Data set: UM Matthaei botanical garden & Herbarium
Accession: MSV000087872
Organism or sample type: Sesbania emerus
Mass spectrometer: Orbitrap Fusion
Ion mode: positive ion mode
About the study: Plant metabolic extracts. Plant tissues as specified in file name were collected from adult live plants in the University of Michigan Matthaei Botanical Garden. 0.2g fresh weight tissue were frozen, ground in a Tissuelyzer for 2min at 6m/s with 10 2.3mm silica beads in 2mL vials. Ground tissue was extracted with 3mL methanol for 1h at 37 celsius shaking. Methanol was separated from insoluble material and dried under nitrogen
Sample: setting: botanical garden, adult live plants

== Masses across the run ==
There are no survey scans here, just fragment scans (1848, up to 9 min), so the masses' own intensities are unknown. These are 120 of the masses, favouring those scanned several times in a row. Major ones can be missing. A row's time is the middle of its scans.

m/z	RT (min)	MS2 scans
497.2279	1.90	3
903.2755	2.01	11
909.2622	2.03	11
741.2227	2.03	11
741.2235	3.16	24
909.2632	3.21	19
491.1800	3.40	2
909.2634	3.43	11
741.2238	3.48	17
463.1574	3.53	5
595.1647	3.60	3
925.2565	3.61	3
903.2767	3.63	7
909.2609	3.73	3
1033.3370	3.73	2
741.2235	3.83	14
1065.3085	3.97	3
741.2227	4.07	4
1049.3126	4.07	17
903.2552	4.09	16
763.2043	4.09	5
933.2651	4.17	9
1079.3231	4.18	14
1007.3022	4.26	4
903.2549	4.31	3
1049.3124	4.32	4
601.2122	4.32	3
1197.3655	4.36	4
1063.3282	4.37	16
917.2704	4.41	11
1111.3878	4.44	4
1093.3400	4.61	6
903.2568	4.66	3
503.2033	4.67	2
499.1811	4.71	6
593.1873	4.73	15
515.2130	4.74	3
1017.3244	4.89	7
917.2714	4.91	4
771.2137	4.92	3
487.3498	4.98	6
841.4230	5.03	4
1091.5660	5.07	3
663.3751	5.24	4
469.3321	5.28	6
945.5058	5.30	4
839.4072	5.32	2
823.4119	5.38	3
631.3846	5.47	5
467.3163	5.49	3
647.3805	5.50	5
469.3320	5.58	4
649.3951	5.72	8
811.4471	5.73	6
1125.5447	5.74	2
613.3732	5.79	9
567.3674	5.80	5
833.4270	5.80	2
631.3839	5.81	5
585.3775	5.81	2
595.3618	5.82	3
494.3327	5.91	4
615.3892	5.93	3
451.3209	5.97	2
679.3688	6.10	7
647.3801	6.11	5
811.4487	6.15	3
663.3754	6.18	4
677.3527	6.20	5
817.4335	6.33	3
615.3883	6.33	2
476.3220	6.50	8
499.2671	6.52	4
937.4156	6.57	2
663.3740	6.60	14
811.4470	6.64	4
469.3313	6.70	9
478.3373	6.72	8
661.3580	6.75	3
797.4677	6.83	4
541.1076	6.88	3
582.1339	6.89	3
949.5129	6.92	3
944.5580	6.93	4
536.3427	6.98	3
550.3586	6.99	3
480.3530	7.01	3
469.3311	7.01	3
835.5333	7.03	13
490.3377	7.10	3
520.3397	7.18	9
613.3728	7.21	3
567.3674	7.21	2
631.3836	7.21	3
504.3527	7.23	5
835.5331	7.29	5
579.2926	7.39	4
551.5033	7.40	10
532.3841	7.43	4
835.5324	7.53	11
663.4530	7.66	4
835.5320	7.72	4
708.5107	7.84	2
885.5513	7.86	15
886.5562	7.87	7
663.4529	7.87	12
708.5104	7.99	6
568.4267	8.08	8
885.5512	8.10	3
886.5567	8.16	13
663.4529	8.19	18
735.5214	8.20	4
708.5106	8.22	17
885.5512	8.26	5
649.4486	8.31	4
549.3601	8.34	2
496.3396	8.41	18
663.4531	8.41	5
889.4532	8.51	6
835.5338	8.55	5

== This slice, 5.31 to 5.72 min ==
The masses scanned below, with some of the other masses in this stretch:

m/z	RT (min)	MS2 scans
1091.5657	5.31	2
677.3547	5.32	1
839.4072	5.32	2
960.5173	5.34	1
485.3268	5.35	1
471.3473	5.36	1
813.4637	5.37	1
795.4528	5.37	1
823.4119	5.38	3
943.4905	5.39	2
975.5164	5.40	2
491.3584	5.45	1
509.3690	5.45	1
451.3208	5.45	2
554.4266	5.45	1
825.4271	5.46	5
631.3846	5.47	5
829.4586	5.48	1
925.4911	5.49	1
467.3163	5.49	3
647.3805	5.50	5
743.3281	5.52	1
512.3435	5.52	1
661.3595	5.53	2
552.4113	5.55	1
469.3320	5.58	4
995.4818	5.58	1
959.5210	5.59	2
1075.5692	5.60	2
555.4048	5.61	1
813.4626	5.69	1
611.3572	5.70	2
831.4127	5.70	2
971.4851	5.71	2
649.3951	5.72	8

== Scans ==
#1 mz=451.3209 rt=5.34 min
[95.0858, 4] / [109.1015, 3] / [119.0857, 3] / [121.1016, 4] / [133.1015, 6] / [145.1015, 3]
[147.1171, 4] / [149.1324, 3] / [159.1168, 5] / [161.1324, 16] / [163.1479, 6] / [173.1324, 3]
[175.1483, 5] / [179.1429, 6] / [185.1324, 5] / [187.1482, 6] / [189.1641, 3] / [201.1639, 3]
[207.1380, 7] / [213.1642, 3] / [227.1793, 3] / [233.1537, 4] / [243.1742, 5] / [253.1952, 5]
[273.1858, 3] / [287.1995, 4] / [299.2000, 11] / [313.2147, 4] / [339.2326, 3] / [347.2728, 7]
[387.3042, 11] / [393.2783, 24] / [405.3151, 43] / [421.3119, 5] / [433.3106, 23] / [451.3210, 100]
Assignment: Ion formula C30H43O3+; adduct and structure open.
Assigned peaks:
95.0858 C7H11+
109.1015 C8H13+
119.0857 C9H11+
121.1016 C9H13+
133.1015 C10H13+
145.1015 C11H13+
147.1171 C11H15+
149.1324 C11H17+
159.1168 C12H15+
161.1324 C12H17+
163.1479 C12H19+
173.1324 C13H17+
175.1483 C13H19+
179.1429 C12H19O+
185.1324 C14H17+
187.1482 C14H19+
189.1641 C14H21+
201.1639 C15H21+
207.1380 C13H19O2+
213.1642 C16H21+
227.1793 C17H23+
233.1537 C15H21O2+
243.1742 C17H23O+
253.1952 C19H25+
273.1858 C18H25O2+
287.1995 C19H27O2+
299.2000 C20H27O2+
339.2326 C23H31O2+
347.2728 C26H35+
387.3042 C29H39+
393.2783 C27H37O2+
405.3151 C29H41O+
421.3119 C29H41O2+
433.3106 C30H41O2+
451.3210 C30H43O3+ precursor

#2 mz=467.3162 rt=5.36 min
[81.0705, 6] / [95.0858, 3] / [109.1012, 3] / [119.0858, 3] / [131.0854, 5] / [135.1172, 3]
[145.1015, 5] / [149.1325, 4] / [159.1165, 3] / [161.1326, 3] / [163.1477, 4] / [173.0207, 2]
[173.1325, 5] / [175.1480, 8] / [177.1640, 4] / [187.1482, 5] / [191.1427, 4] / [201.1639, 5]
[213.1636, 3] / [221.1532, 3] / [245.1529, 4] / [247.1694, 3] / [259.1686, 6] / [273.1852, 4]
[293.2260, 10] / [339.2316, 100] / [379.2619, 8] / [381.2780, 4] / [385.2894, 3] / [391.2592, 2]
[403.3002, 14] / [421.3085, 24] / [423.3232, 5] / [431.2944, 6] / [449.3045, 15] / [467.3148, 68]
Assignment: Ion formula C30H43O4+; adduct and structure open.
Assigned peaks:
81.0705 C6H9+
131.0854 C10H11+
145.1015 C11H13+
173.1325 C13H17+
175.1480 C13H19+
177.1640 C13H21+
187.1482 C14H19+
191.1427 C13H19O+
201.1639 C15H21+
245.1529 C16H21O2+
259.1686 C17H23O2+
293.2260 C22H29+
339.2316 C23H31O2+
379.2619 C26H35O2+
403.3002 C29H39O+
421.3085 C29H41O2+
431.2944 C30H39O2+
449.3045 C30H41O3+
467.3148 C30H43O4+ precursor

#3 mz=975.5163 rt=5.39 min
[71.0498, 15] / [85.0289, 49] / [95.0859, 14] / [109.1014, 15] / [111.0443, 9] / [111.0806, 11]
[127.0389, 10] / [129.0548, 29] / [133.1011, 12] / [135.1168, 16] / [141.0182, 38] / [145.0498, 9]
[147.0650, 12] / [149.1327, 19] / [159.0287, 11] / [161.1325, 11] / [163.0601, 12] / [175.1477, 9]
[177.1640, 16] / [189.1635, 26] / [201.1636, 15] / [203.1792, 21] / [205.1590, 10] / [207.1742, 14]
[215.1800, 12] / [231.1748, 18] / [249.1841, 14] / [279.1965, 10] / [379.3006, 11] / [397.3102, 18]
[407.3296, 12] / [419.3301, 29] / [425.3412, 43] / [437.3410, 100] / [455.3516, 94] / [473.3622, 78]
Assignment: Tentatively CC1OC(OC2C(OC3C(OC4CCC5(C)C(CCC6(C)C5CC=C5C7CC(C)(CO)C(O)C(O)C7(C)CCC56C)C4(C)CO)OC(C(=O)O)C(O)C3O)OC(CO)C(O)C2O)C(O)C(O)C1O or a related isomer (C48H78O20, [M+H]+).
Assigned peaks:
71.0498 C4H7O+
85.0289 C4H5O2+
95.0859 C7H11+
109.1014 C8H13+
111.0443 C6H7O2+
111.0806 C7H11O+
127.0389 C6H7O3+
129.0548 C6H9O3+
133.1011 C10H13+
135.1168 C10H15+
141.0182 C6H5O4+
145.0498 C6H9O4+
147.0650 C6H11O4+
149.1327 C11H17+
159.0287 C6H7O5+
161.1325 C12H17+
163.0601 C6H11O5+
175.1477 C13H19+
177.1640 C13H21+
189.1635 C14H21+
201.1636 C15H21+
203.1792 C15H23+
205.1590 C14H21O+
207.1742 C14H23O+
215.1800 C16H23+
231.1748 C16H23O+
249.1841 C16H25O2+
279.1965 C17H27O3+
379.3006 C27H39O+
397.3102 C27H41O2+
407.3296 C29H43O+
419.3301 C30H43O+
425.3412 C29H45O2+
437.3410 C30H45O2+
455.3516 C30H47O3+
473.3622 C30H49O4+

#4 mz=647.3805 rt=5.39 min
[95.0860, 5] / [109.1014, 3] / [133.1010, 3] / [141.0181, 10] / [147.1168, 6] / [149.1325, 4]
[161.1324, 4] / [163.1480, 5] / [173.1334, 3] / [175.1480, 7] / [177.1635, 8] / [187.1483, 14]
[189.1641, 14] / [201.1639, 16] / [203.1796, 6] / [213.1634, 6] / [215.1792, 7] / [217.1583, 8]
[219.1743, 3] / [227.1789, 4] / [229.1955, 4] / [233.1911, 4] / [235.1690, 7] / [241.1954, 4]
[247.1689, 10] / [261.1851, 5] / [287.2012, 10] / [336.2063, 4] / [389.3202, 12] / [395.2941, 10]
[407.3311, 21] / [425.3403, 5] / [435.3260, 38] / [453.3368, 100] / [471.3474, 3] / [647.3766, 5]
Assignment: Ion formula C36H55O10+; adduct and structure open.
Assigned peaks:
95.0860 C7H11+
141.0181 C6H5O4+
147.1168 C11H15+
149.1325 C11H17+
161.1324 C12H17+
163.1480 C12H19+
175.1480 C13H19+
177.1635 C13H21+
187.1483 C14H19+
189.1641 C14H21+
201.1639 C15H21+
203.1796 C15H23+
213.1634 C16H21+
215.1792 C16H23+
217.1583 C15H21O+
227.1789 C17H23+
229.1955 C17H25+
235.1690 C15H23O2+
241.1954 C18H25+
247.1689 C16H23O2+
261.1851 C17H25O2+
287.2012 C19H27O2+
389.3202 C29H41+
395.2941 C27H39O2+
407.3311 C29H43O+
425.3403 C29H45O2+
435.3260 C30H43O2+
453.3368 C30H45O3+
647.3766 C36H55O10+ precursor

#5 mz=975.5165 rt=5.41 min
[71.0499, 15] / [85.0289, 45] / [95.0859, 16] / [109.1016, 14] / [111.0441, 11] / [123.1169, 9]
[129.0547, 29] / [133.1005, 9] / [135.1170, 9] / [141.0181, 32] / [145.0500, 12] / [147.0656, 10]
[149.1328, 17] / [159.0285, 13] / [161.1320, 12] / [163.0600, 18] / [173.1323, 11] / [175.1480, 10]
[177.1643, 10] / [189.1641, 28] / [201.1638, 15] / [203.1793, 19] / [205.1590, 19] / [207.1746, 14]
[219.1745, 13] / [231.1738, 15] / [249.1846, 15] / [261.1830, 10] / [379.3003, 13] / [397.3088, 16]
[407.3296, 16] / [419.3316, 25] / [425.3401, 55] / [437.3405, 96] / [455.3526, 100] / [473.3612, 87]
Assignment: Tentatively CC1OC(OC2C(OC3C(OC4CCC5(C)C(CCC6(C)C5CC=C5C7CC(C)(CO)C(O)C(O)C7(C)CCC56C)C4(C)CO)OC(C(=O)O)C(O)C3O)OC(CO)C(O)C2O)C(O)C(O)C1O or a related isomer (C48H78O20, [M+H]+). Class: Prenol lipids.
Assigned peaks:
71.0499 C4H7O+
85.0289 C4H5O2+
95.0859 C7H11+
109.1016 C8H13+
111.0441 C6H7O2+
123.1169 C9H15+
129.0547 C6H9O3+
133.1005 C10H13+
135.1170 C10H15+
141.0181 C6H5O4+
145.0500 C6H9O4+
147.0656 C6H11O4+
149.1328 C11H17+
159.0285 C6H7O5+
161.1320 C12H17+
163.0600 C6H11O5+
173.1323 C13H17+
175.1480 C13H19+
177.1643 C13H21+
189.1641 C14H21+
201.1638 C15H21+
203.1793 C15H23+
205.1590 C14H21O+
207.1746 C14H23O+
219.1745 C15H23O+
231.1738 C16H23O+
249.1846 C16H25O2+
379.3003 C27H39O+
397.3088 C27H41O2+
407.3296 C29H43O+
419.3316 C30H43O+
425.3401 C29H45O2+
437.3405 C30H45O2+
455.3526 C30H47O3+
473.3612 C30H49O4+

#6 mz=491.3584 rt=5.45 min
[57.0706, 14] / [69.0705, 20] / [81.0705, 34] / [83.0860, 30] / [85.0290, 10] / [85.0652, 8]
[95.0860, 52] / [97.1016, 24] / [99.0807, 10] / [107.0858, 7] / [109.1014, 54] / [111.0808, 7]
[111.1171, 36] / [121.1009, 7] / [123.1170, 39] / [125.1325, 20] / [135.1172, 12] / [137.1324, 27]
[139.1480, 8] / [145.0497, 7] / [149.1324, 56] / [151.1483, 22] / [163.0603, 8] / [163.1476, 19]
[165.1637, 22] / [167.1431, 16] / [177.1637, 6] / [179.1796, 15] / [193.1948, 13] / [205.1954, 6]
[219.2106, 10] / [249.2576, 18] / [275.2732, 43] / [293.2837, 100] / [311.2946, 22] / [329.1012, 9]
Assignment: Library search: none. Formula candidates: C26H51O8+, score 0.58; C27H47N4O4+, score 0.17. If right, neutral C26H50O8, [M+H]+. Assuming C26H51O8+: fragment formulas: 311.2946 C20H39O2+, 293.2837 C20H37O+, 249.2576 C18H33+, 219.2106 C16H27+, 205.1954 C15H25+, 193.1948 C14H25+, 179.1796 C13H23+, 177.1637 C13H21+, 167.1431 C11H19O+, 165.1637 C12H21+, 163.1476 C12H19+, 163.0603 C6H11O5+, 151.1483 C11H19+, 149.1324 C11H17+, 145.0497 C6H9O4+, 139.1480 C10H19+, 137.1324 C10H17+, 135.1172 C10H15+, 125.1325 C9H17+, 123.1170 C9H15+, 121.1009 C9H13+, 111.1171 C8H15+, 111.0808 C7H11O+, 109.1014 C8H13+, 107.0858 C8H11+, 99.0807 C6H11O+, 97.1016 C7H13+, 95.0860 C7H11+, 85.0652 C5H9O+, 85.0290 C4H5O2+, 83.0860 C6H11+, 81.0705 C6H9+, 69.0705 C5H9+, 57.0706 C4H9+. Neutral losses: C6H12O6 to 311.2946.

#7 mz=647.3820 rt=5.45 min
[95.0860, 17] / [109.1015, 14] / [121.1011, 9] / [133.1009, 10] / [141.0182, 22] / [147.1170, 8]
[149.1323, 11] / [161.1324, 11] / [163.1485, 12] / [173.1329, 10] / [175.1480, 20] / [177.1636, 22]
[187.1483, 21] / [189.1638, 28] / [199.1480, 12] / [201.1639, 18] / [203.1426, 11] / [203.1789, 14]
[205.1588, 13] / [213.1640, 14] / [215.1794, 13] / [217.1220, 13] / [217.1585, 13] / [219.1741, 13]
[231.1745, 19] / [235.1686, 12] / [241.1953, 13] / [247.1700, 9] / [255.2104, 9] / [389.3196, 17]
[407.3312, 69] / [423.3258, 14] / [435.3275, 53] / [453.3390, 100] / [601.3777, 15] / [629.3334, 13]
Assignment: Ion formula C36H55O10+; adduct and structure open.
Assigned peaks:
95.0860 C7H11+
109.1015 C8H13+
121.1011 C9H13+
133.1009 C10H13+
141.0182 C6H5O4+
147.1170 C11H15+
149.1323 C11H17+
161.1324 C12H17+
163.1485 C12H19+
173.1329 C13H17+
175.1480 C13H19+
177.1636 C13H21+
187.1483 C14H19+
189.1638 C14H21+
199.1480 C15H19+
201.1639 C15H21+
203.1426 C14H19O+
203.1789 C15H23+
205.1588 C14H21O+
213.1640 C16H21+
215.1794 C16H23+
217.1220 C14H17O2+
217.1585 C15H21O+
219.1741 C15H23O+
231.1745 C16H23O+
235.1686 C15H23O2+
241.1953 C18H25+
247.1700 C16H23O2+
255.2104 C19H27+
389.3196 C29H41+
407.3312 C29H43O+
423.3258 C29H43O2+
435.3275 C30H43O2+

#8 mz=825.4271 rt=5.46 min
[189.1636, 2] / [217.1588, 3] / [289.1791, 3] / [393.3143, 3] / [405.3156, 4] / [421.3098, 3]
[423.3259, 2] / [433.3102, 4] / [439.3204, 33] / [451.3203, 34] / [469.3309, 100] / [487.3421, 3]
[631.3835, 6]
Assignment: C42H65O16+; most likely C42H64O16 as [M+H]+. No structure assigned. Class: Prenol lipids.
Assigned peaks:
439.3204 C29H43O3+
451.3203 C30H43O3+
469.3309 C30H45O4+
631.3835 C36H55O9+

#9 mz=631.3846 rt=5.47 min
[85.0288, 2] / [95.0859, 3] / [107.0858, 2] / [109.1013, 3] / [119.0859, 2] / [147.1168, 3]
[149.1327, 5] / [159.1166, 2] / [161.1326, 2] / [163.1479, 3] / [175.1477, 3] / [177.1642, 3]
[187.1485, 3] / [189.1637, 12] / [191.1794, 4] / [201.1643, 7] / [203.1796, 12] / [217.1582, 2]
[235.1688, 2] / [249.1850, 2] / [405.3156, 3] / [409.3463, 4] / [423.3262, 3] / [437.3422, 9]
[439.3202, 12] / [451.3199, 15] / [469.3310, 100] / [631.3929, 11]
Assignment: Best ion formula, uncertain: C36H55O9+.
Assigned peaks:
149.1327 C11H17+
189.1637 C14H21+
191.1794 C14H23+
201.1643 C15H21+
203.1796 C15H23+
437.3422 C30H45O2+
439.3202 C29H43O3+
451.3199 C30H43O3+
469.3310 C30H45O4+

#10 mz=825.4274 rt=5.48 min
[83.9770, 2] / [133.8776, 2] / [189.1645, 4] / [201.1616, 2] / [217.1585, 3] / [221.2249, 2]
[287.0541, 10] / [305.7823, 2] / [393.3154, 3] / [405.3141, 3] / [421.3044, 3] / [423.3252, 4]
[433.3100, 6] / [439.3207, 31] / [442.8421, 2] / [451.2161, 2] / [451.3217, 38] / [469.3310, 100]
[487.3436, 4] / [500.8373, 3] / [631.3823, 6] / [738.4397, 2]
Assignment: C42H65O16+; most likely C42H64O16 as [M+H]+. No structure assigned. Class: Prenol lipids.
Assigned peaks:
189.1645 C14H21+
287.0541 C15H11O6+
433.3100 C30H41O2+
439.3207 C29H43O3+
451.3217 C30H43O3+
469.3310 C30H45O4+
487.3436 C30H47O5+
631.3823 C36H55O9+

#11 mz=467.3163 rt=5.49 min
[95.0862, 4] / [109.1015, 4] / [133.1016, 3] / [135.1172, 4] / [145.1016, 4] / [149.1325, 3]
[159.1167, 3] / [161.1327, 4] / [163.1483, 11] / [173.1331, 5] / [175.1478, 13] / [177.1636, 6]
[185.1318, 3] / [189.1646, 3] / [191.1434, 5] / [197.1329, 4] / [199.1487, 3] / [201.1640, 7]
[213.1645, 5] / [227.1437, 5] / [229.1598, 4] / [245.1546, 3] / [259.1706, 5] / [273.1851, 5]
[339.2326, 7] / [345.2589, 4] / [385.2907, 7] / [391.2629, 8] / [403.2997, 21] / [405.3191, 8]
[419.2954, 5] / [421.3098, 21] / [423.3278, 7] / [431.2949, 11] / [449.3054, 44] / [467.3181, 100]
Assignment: Ion formula C30H43O4+; adduct and structure open. May be an in-source fragment.
Assigned peaks:
95.0862 C7H11+
109.1015 C8H13+
133.1016 C10H13+
135.1172 C10H15+
145.1016 C11H13+
149.1325 C11H17+
159.1167 C12H15+
161.1327 C12H17+
163.1483 C12H19+
173.1331 C13H17+
175.1478 C13H19+
177.1636 C13H21+
185.1318 C14H17+
189.1646 C14H21+
191.1434 C13H19O+
197.1329 C15H17+
199.1487 C15H19+
201.1640 C15H21+
213.1645 C16H21+
227.1437 C16H19O+
245.1546 C16H21O2+
273.1851 C18H25O2+
339.2326 C23H31O2+
345.2589 C26H33+
391.2629 C27H35O2+
403.2997 C29H39O+
419.2954 C29H39O2+
421.3098 C29H41O2+
431.2949 C30H39O2+
449.3054 C30H41O3+
467.3181 C30H43O4+ precursor

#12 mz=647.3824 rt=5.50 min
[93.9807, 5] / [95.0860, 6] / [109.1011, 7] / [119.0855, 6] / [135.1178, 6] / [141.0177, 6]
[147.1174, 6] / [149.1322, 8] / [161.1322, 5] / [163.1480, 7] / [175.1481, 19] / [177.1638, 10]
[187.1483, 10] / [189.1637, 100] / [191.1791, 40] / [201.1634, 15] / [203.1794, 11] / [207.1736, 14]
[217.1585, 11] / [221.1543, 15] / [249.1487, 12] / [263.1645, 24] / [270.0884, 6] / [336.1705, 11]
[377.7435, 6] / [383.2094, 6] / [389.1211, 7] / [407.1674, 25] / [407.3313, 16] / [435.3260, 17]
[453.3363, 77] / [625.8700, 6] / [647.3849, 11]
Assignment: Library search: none. No formula scored well. By mass alone: 163.1480 C12H19+, 161.1322 C12H17+, 149.1322 C11H17+, 147.1174 C11H15+, 119.0855 C9H11+, 109.1011 C8H13+, 95.0860 C7H11+.

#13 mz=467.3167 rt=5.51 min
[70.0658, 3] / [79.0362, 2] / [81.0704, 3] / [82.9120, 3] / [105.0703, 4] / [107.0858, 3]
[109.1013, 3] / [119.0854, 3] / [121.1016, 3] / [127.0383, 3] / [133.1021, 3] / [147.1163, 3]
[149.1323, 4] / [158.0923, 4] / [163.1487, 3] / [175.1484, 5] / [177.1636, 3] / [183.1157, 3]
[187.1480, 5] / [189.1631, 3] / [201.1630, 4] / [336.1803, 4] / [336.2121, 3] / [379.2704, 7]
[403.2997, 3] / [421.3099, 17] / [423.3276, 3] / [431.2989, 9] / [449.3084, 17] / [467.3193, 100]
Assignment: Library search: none. No formula scored well. Neutral losses: CO2 to 423.3276. By mass alone: 163.1487 C12H19+, 158.0923 C6H12N3O2+, 149.1323 C11H17+, 147.1163 C11H15+, 121.1016 C9H13+, 119.0854 C9H11+, 109.1013 C8H13+, 107.0858 C8H11+, 105.0703 C8H9+, 81.0704 C6H9+, 70.0658 C4H8N+. Commonly read as 70.0658 (proline immonium), though other structures fit.

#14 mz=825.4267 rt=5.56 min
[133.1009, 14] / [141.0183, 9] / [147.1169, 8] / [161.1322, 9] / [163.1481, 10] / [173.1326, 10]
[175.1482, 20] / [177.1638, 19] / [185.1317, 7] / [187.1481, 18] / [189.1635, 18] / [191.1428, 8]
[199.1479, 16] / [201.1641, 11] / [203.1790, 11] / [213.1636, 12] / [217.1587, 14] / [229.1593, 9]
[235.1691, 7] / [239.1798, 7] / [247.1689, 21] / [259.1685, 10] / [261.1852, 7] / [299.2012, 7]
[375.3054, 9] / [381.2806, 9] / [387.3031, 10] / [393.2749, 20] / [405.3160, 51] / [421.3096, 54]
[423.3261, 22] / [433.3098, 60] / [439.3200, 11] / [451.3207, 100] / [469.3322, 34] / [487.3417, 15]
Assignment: C42H65O16+; most likely C42H64O16 as [M+H]+. No structure assigned.
Assigned peaks:
133.1009 C10H13+
141.0183 C6H5O4+
147.1169 C11H15+
161.1322 C12H17+
163.1481 C12H19+
173.1326 C13H17+
175.1482 C13H19+
177.1638 C13H21+
185.1317 C14H17+
187.1481 C14H19+
189.1635 C14H21+
191.1428 C13H19O+
199.1479 C15H19+
201.1641 C15H21+
203.1790 C15H23+
213.1636 C16H21+
217.1587 C15H21O+
229.1593 C16H21O+
235.1691 C15H23O2+
239.1798 C18H23+
247.1689 C16H23O2+
259.1685 C17H23O2+
261.1852 C17H25O2+
299.2012 C20H27O2+
375.3054 C28H39+
387.3031 C29H39+
405.3160 C29H41O+
421.3096 C29H41O2+
423.3261 C29H43O2+
433.3098 C30H41O2+
439.3200 C29H43O3+
451.3207 C30H43O3+
469.3322 C30H45O4+
487.3417 C30H47O5+

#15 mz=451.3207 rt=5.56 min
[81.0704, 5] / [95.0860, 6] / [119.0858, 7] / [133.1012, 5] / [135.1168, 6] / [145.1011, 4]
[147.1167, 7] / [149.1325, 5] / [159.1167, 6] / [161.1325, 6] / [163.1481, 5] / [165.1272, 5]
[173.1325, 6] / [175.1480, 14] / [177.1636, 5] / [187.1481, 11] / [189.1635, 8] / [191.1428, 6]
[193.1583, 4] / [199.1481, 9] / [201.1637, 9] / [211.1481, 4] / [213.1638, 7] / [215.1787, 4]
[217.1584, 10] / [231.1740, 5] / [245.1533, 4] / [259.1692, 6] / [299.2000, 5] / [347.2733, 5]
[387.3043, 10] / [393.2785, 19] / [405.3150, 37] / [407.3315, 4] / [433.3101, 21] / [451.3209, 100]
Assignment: [M+H]+ of C30H42O3. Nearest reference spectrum Dysolenticin B, CC(C)=CC1C=C(C2CCC3(C)C4=CCC5C(C)(C)C(=O)CCC5(C)C4CCC23C)C(=O)O1; the fit is partial, so an isomer is as likely.
Assigned peaks:
119.0858 C9H11+
133.1012 C10H13+
135.1168 C10H15+
145.1011 C11H13+
147.1167 C11H15+
149.1325 C11H17+
159.1167 C12H15+
161.1325 C12H17+
163.1481 C12H19+
173.1325 C13H17+
175.1480 C13H19+
177.1636 C13H21+
187.1481 C14H19+
189.1635 C14H21+
199.1481 C15H19+
201.1637 C15H21+
211.1481 C16H19+
213.1638 C16H21+
215.1787 C16H23+
217.1584 C15H21O+
231.1740 C16H23O+
299.2000 C20H27O2+
387.3043 C29H39+
405.3150 C29H41O+
433.3101 C30H41O2+
451.3209 C30H43O3+ precursor

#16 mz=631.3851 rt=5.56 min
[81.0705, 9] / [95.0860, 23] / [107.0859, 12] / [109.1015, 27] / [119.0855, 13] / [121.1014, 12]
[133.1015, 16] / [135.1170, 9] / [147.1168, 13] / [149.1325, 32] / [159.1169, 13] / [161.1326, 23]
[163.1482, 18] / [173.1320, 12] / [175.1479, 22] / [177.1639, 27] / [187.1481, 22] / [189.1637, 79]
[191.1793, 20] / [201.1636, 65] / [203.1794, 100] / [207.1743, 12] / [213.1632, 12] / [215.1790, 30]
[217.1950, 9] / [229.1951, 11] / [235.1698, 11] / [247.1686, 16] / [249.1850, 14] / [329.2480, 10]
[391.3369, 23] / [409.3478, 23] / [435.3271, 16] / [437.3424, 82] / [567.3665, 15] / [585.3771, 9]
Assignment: Tentatively CC1(C)CCC2(C(=O)O)CCC3(C)C(=CCC4C5(C)CCC(OC6OC(C(=O)O)C(O)C(O)C6O)C(C)(CO)C5CCC43C)C2C1 or a related isomer (C36H56O10, [M+H-H2O]+).
Assigned peaks:
81.0705 C6H9+
95.0860 C7H11+
107.0859 C8H11+
109.1015 C8H13+
119.0855 C9H11+
121.1014 C9H13+
133.1015 C10H13+
135.1170 C10H15+
147.1168 C11H15+
149.1325 C11H17+
159.1169 C12H15+
161.1326 C12H17+
163.1482 C12H19+
173.1320 C13H17+
175.1479 C13H19+
177.1639 C13H21+
187.1481 C14H19+
189.1637 C14H21+
191.1793 C14H23+
201.1636 C15H21+
203.1794 C15H23+
207.1743 C14H23O+
213.1632 C16H21+
215.1790 C16H23+
217.1950 C16H25+
229.1951 C17H25+
235.1698 C15H23O2+
247.1686 C16H23O2+
249.1850 C16H25O2+
329.2480 C22H33O2+
391.3369 C29H43+
409.3478 C29H45O+
435.3271 C30H43O2+
437.3424 C30H45O2+
567.3665 C35H51O6+
585.3771 C35H53O7+
Candidates for C36H56O10 [M+H-H2O]+, with the chance of each:
CC1(C)CCC2(C(=O)O)CCC3(C)C(=CCC4C5(C)CCC(OC6OC(C(=O)O)C(O)C(O)C6O)C(C)(CO)C5CCC43C)C2C1 (0.27)
none of these (0.73)

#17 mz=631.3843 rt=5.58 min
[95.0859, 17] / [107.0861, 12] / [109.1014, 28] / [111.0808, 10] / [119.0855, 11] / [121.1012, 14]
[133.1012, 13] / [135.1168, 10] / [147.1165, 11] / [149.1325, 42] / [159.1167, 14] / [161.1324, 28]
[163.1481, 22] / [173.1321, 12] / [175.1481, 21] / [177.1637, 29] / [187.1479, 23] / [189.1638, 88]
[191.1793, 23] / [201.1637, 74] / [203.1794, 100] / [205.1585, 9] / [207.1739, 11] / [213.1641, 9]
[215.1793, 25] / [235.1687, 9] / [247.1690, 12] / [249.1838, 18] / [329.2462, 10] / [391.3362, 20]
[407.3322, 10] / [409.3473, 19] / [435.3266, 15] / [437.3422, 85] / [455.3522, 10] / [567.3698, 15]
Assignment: Tentatively CC1(C)CCC2(C(=O)O)CCC3(C)C(=CCC4C5(C)CCC(OC6OC(C(=O)O)C(O)C(O)C6O)C(C)(CO)C5CCC43C)C2C1 or a related isomer (C36H56O10, [M+H-H2O]+).
Assigned peaks:
95.0859 C7H11+
107.0861 C8H11+
109.1014 C8H13+
111.0808 C7H11O+
119.0855 C9H11+
121.1012 C9H13+
133.1012 C10H13+
135.1168 C10H15+
147.1165 C11H15+
149.1325 C11H17+
159.1167 C12H15+
161.1324 C12H17+
163.1481 C12H19+
173.1321 C13H17+
175.1481 C13H19+
177.1637 C13H21+
187.1479 C14H19+
189.1638 C14H21+
191.1793 C14H23+
201.1637 C15H21+
203.1794 C15H23+
205.1585 C14H21O+
207.1739 C14H23O+
213.1641 C16H21+
215.1793 C16H23+
235.1687 C15H23O2+
247.1690 C16H23O2+
329.2462 C22H33O2+
391.3362 C29H43+
407.3322 C29H43O+
409.3473 C29H45O+
435.3266 C30H43O2+
437.3422 C30H45O2+
455.3522 C30H47O3+
567.3698 C35H51O6+
Candidates for C36H56O10 [M+H-H2O]+, with the chance of each:
CC1(C)CCC2(C(=O)O)CCC3(C)C(=CCC4C5(C)CCC(OC6OC(C(=O)O)C(O)C(O)C6O)C(C)(CO)C5CCC43C)C2C1 (0.27)
none of these (0.73)

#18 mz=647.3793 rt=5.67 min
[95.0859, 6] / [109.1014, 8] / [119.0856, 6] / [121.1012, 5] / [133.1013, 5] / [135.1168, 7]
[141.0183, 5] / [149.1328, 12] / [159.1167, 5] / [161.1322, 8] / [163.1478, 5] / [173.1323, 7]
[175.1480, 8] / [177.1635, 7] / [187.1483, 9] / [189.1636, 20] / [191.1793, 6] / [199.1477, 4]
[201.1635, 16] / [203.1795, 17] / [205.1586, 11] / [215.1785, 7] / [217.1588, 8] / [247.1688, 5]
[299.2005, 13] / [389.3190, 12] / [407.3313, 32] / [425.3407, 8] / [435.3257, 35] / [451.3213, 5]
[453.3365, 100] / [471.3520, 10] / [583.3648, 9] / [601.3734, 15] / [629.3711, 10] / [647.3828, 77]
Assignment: Ion formula C36H55O10+; adduct and structure open.
Assigned peaks:
95.0859 C7H11+
109.1014 C8H13+
119.0856 C9H11+
121.1012 C9H13+
133.1013 C10H13+
135.1168 C10H15+
141.0183 C6H5O4+
149.1328 C11H17+
159.1167 C12H15+
161.1322 C12H17+
163.1478 C12H19+
173.1323 C13H17+
175.1480 C13H19+
177.1635 C13H21+
187.1483 C14H19+
189.1636 C14H21+
191.1793 C14H23+
199.1477 C15H19+
201.1635 C15H21+
203.1795 C15H23+
205.1586 C14H21O+
217.1588 C15H21O+
247.1688 C16H23O2+
299.2005 C20H27O2+
389.3190 C29H41+
407.3313 C29H43O+
425.3407 C29H45O2+
435.3257 C30H43O2+
451.3213 C30H43O3+
453.3365 C30H45O3+
583.3648 C35H51O7+
601.3734 C35H53O8+
629.3711 C36H53O9+
647.3828 C36H55O10+ precursor

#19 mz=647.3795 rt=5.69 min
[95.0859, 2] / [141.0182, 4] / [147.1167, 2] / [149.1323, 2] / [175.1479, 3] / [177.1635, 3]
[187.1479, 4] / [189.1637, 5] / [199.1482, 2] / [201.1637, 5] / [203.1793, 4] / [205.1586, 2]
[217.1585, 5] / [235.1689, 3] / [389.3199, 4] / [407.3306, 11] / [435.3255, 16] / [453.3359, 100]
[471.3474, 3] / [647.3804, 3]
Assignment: Ion formula C36H55O10+; adduct and structure open.
Assigned peaks:
189.1637 C14H21+
201.1637 C15H21+
203.1793 C15H23+
217.1585 C15H21O+
389.3199 C29H41+
407.3306 C29H43O+
435.3255 C30H43O2+
453.3359 C30H45O3+
647.3804 C36H55O10+ precursor

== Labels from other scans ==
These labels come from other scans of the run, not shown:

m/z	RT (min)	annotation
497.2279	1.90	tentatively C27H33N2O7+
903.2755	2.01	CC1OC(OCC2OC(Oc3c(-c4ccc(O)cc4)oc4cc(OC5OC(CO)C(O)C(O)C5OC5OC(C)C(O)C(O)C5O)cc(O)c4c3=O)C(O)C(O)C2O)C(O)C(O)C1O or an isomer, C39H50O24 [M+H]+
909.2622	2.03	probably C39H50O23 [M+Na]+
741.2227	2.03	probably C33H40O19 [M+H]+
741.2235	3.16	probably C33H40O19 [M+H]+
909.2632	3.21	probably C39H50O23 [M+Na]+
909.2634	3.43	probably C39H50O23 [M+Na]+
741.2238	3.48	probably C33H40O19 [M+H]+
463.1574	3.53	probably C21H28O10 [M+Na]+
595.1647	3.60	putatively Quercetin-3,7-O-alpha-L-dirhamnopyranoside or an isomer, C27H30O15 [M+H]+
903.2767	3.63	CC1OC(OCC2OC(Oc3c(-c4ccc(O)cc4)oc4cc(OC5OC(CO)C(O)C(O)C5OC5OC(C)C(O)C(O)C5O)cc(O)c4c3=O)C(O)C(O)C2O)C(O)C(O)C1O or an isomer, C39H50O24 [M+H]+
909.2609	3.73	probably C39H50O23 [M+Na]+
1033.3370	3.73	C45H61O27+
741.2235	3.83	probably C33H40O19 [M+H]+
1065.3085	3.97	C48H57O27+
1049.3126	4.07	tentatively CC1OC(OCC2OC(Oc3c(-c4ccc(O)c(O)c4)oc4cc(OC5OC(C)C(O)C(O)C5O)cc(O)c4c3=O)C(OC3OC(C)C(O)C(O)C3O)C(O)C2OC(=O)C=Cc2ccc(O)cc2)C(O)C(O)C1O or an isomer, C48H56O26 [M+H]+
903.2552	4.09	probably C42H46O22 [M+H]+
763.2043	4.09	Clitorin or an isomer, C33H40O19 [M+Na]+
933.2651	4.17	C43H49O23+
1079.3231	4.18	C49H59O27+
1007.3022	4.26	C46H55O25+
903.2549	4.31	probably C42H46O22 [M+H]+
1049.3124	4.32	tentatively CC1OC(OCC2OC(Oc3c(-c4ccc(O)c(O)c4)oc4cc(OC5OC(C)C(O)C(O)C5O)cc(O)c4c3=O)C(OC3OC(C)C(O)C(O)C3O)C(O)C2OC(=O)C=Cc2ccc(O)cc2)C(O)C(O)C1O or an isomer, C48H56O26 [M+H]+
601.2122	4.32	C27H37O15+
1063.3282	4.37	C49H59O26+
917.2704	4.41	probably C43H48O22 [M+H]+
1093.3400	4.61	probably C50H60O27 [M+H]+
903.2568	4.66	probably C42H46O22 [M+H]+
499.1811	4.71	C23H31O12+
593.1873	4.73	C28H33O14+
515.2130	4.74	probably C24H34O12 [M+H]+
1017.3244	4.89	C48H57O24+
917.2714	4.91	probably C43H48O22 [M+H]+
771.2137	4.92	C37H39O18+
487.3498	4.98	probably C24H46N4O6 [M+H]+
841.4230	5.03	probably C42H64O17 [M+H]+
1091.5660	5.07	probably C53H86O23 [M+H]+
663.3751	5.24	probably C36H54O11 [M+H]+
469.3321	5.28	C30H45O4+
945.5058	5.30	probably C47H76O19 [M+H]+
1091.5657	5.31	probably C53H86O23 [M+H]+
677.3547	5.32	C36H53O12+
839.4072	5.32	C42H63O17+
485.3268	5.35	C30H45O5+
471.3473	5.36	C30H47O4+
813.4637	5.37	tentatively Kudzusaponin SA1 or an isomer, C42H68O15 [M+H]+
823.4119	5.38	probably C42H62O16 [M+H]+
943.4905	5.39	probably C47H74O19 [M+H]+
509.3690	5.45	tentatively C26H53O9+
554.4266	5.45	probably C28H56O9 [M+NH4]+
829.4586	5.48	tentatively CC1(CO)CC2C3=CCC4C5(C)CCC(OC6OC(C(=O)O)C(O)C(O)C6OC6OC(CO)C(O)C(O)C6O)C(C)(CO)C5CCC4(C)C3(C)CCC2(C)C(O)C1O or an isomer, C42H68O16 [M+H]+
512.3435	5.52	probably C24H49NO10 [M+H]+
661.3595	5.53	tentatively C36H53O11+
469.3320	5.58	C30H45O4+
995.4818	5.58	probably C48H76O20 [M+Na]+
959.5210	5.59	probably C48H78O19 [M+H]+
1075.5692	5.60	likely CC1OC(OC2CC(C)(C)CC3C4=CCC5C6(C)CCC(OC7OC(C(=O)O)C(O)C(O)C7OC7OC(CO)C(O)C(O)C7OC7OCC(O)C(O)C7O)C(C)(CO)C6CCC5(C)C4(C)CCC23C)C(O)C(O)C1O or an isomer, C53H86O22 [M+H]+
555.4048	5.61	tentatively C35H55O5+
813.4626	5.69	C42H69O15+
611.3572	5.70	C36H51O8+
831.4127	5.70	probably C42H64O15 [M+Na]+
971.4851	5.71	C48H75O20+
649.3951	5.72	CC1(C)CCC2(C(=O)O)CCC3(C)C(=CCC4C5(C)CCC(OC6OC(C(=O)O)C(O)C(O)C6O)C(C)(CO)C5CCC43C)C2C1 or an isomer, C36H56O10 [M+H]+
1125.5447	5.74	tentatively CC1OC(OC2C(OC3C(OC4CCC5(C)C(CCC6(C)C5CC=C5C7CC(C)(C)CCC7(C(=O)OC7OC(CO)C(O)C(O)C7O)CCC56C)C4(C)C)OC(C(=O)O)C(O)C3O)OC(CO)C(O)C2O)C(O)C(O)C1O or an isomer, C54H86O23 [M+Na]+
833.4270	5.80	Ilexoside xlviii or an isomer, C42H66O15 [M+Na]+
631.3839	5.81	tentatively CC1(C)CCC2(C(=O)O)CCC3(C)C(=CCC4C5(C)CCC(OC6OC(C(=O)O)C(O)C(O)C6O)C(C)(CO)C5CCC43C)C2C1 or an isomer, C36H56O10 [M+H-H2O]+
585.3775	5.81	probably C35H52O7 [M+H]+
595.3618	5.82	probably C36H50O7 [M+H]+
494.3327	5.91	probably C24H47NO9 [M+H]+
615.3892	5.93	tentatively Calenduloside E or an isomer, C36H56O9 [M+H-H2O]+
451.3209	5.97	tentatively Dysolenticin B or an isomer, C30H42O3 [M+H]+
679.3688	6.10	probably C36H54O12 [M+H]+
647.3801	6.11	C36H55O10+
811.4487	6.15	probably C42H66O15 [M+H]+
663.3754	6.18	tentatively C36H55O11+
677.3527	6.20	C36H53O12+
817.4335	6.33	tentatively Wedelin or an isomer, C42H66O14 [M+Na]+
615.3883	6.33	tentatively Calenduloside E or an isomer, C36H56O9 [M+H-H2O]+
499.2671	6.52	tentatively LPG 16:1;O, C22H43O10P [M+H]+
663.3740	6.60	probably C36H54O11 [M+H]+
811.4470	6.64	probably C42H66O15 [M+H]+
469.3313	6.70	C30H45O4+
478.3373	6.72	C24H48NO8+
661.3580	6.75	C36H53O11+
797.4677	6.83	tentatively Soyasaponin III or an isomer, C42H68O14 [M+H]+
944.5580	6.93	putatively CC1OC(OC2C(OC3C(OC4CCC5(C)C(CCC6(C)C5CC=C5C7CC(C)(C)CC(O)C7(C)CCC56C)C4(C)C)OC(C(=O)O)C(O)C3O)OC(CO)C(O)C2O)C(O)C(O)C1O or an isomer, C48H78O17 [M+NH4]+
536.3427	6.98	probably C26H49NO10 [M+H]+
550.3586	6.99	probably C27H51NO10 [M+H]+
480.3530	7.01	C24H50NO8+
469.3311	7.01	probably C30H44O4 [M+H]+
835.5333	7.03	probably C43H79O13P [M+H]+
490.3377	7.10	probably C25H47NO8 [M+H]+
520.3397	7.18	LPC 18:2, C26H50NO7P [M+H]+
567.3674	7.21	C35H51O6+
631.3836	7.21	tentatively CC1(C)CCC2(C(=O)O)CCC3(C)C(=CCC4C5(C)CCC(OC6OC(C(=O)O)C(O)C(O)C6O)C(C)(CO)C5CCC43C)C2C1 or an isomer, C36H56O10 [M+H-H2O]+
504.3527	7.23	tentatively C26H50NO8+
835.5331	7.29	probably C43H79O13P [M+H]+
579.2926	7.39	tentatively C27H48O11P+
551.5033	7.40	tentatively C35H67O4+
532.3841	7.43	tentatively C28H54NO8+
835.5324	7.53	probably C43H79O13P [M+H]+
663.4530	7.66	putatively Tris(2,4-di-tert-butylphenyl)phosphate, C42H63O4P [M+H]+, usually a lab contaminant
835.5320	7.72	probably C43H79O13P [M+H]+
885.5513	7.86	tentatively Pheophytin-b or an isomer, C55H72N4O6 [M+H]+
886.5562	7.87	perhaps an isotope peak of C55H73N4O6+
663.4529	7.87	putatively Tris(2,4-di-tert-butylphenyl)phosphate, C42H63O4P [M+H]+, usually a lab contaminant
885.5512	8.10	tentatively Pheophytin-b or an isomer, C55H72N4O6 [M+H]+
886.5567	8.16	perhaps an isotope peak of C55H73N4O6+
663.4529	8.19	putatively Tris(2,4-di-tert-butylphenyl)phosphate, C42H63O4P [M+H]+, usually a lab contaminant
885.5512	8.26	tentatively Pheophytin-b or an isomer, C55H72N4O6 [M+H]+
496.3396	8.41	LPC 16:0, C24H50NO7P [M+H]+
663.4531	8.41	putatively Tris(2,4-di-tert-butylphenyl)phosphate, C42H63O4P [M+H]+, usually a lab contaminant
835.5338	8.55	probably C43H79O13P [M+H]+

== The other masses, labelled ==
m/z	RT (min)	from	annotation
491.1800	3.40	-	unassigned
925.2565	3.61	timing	probably [M+Na]+ of the molecule that gives 903.2767 (C39H50O24)
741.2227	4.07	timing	probably [M+H]+ of the molecule that gives 763.2043 (Clitorin or an isomer)
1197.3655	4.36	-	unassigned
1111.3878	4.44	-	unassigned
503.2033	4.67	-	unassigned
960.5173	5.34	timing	probably [M+NH4]+ of the molecule that gives 943.4905 (C47H74O19)
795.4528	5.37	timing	probably [M+H-H2O]+ of the molecule that gives 813.4637 (tentatively Kudzusaponin SA1 or an isomer)
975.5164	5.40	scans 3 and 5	tentatively CC1OC(OC2C(OC3C(OC4CCC5(C)C(CCC6(C)C5CC=C5C7CC(C)(CO)C(O)C(O)C7(C)CCC56C)C4(C)CO)OC(C(=O)O)C(O)C3O)OC(CO)C(O)C2O)C(O)C(O)C1O or an isomer, C48H78O20 [M+H]+
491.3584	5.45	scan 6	unassigned
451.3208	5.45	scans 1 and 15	tentatively Dysolenticin B or an isomer, C30H42O3 [M+H]+
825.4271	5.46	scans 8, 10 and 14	probably C42H64O16 [M+H]+
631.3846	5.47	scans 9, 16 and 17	tentatively CC1(C)CCC2(C(=O)O)CCC3(C)C(=CCC4C5(C)CCC(OC6OC(C(=O)O)C(O)C(O)C6O)C(C)(CO)C5CCC43C)C2C1 or an isomer, C36H56O10 [M+H-H2O]+
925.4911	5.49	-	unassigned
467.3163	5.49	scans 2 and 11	C30H43O4+
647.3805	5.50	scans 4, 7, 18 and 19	C36H55O10+
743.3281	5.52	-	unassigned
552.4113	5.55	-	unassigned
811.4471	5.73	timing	probably [M+H]+ of the molecule that gives 833.4270 (Ilexoside xlviii or an isomer)
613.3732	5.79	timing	probably [M+H-2H2O]+ of the molecule that gives 649.3951 (C36H56O10)
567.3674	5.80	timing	probably [M+H-H2O]+ of the molecule that gives 585.3775 (C35H52O7)
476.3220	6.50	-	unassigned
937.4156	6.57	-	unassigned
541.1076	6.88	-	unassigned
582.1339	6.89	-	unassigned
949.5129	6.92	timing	probably [M+Na]+ of the molecule that gives 944.5580 (C48H78O17)
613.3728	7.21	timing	probably [M+H-2H2O]+ of the molecule that gives 631.3836 (C36H56O10)
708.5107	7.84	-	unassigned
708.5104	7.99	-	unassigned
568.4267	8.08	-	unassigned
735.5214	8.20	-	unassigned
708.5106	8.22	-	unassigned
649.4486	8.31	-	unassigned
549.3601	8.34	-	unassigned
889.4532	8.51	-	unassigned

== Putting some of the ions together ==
- At 3.63 min, 2 masses probably come from one molecule, CC1OC(OCC2OC(Oc3c(-c4ccc(O)cc4)oc4cc(OC5OC(CO)C(O)C(O)C5OC5OC(C)C(O)C(O)C5O)cc(O)c4c3=O)C(O)C(O)C2O)C(O)C(O)C1O or an isomer (C39H50O24): 903.2767 [M+H]+ and 925.2565 [M+Na]+.
- At 4.09 min, 2 masses probably come from one molecule, Clitorin or an isomer (C33H40O19): 763.2043 [M+Na]+ and 741.2227 [M+H]+.
- At 5.37 min, 2 masses probably come from one molecule, tentatively Kudzusaponin SA1 or an isomer (C42H68O15): 813.4637 [M+H]+ and 795.4528 [M+H-H2O]+.
- At 5.39 min, 2 masses probably come from one molecule, C47H74O19: 943.4905 [M+H]+ and 960.5173 [M+NH4]+.
- At 5.72 min, 2 masses probably come from one molecule, CC1(C)CCC2(C(=O)O)CCC3(C)C(=CCC4C5(C)CCC(OC6OC(C(=O)O)C(O)C(O)C6O)C(C)(CO)C5CCC43C)C2C1 or an isomer (C36H56O10): 649.3951 [M+H]+ and 613.3732 [M+H-2H2O]+.
- At 5.80 min, 2 masses probably come from one molecule, Ilexoside xlviii or an isomer (C42H66O15): 833.4270 [M+Na]+ and 811.4471 [M+H]+.
- At 5.81 min, 2 masses probably come from one molecule, C35H52O7: 585.3775 [M+H]+ and 567.3674 [M+H-H2O]+.
- At 6.93 min, 2 masses probably come from one molecule, putatively CC1OC(OC2C(OC3C(OC4CCC5(C)C(CCC6(C)C5CC=C5C7CC(C)(C)CC(O)C7(C)CCC56C)C4(C)C)OC(C(=O)O)C(O)C3O)OC(CO)C(O)C2O)C(O)C(O)C1O or an isomer (C48H78O17): 944.5580 [M+NH4]+ and 949.5129 [M+Na]+.
- At 7.21 min, 2 masses probably come from one molecule, tentatively CC1(C)CCC2(C(=O)O)CCC3(C)C(=CCC4C5(C)CCC(OC6OC(C(=O)O)C(O)C(O)C6O)C(C)(CO)C5CCC43C)C2C1 or an isomer (C36H56O10): 631.3836 [M+H-H2O]+ and 613.3728 [M+H-2H2O]+.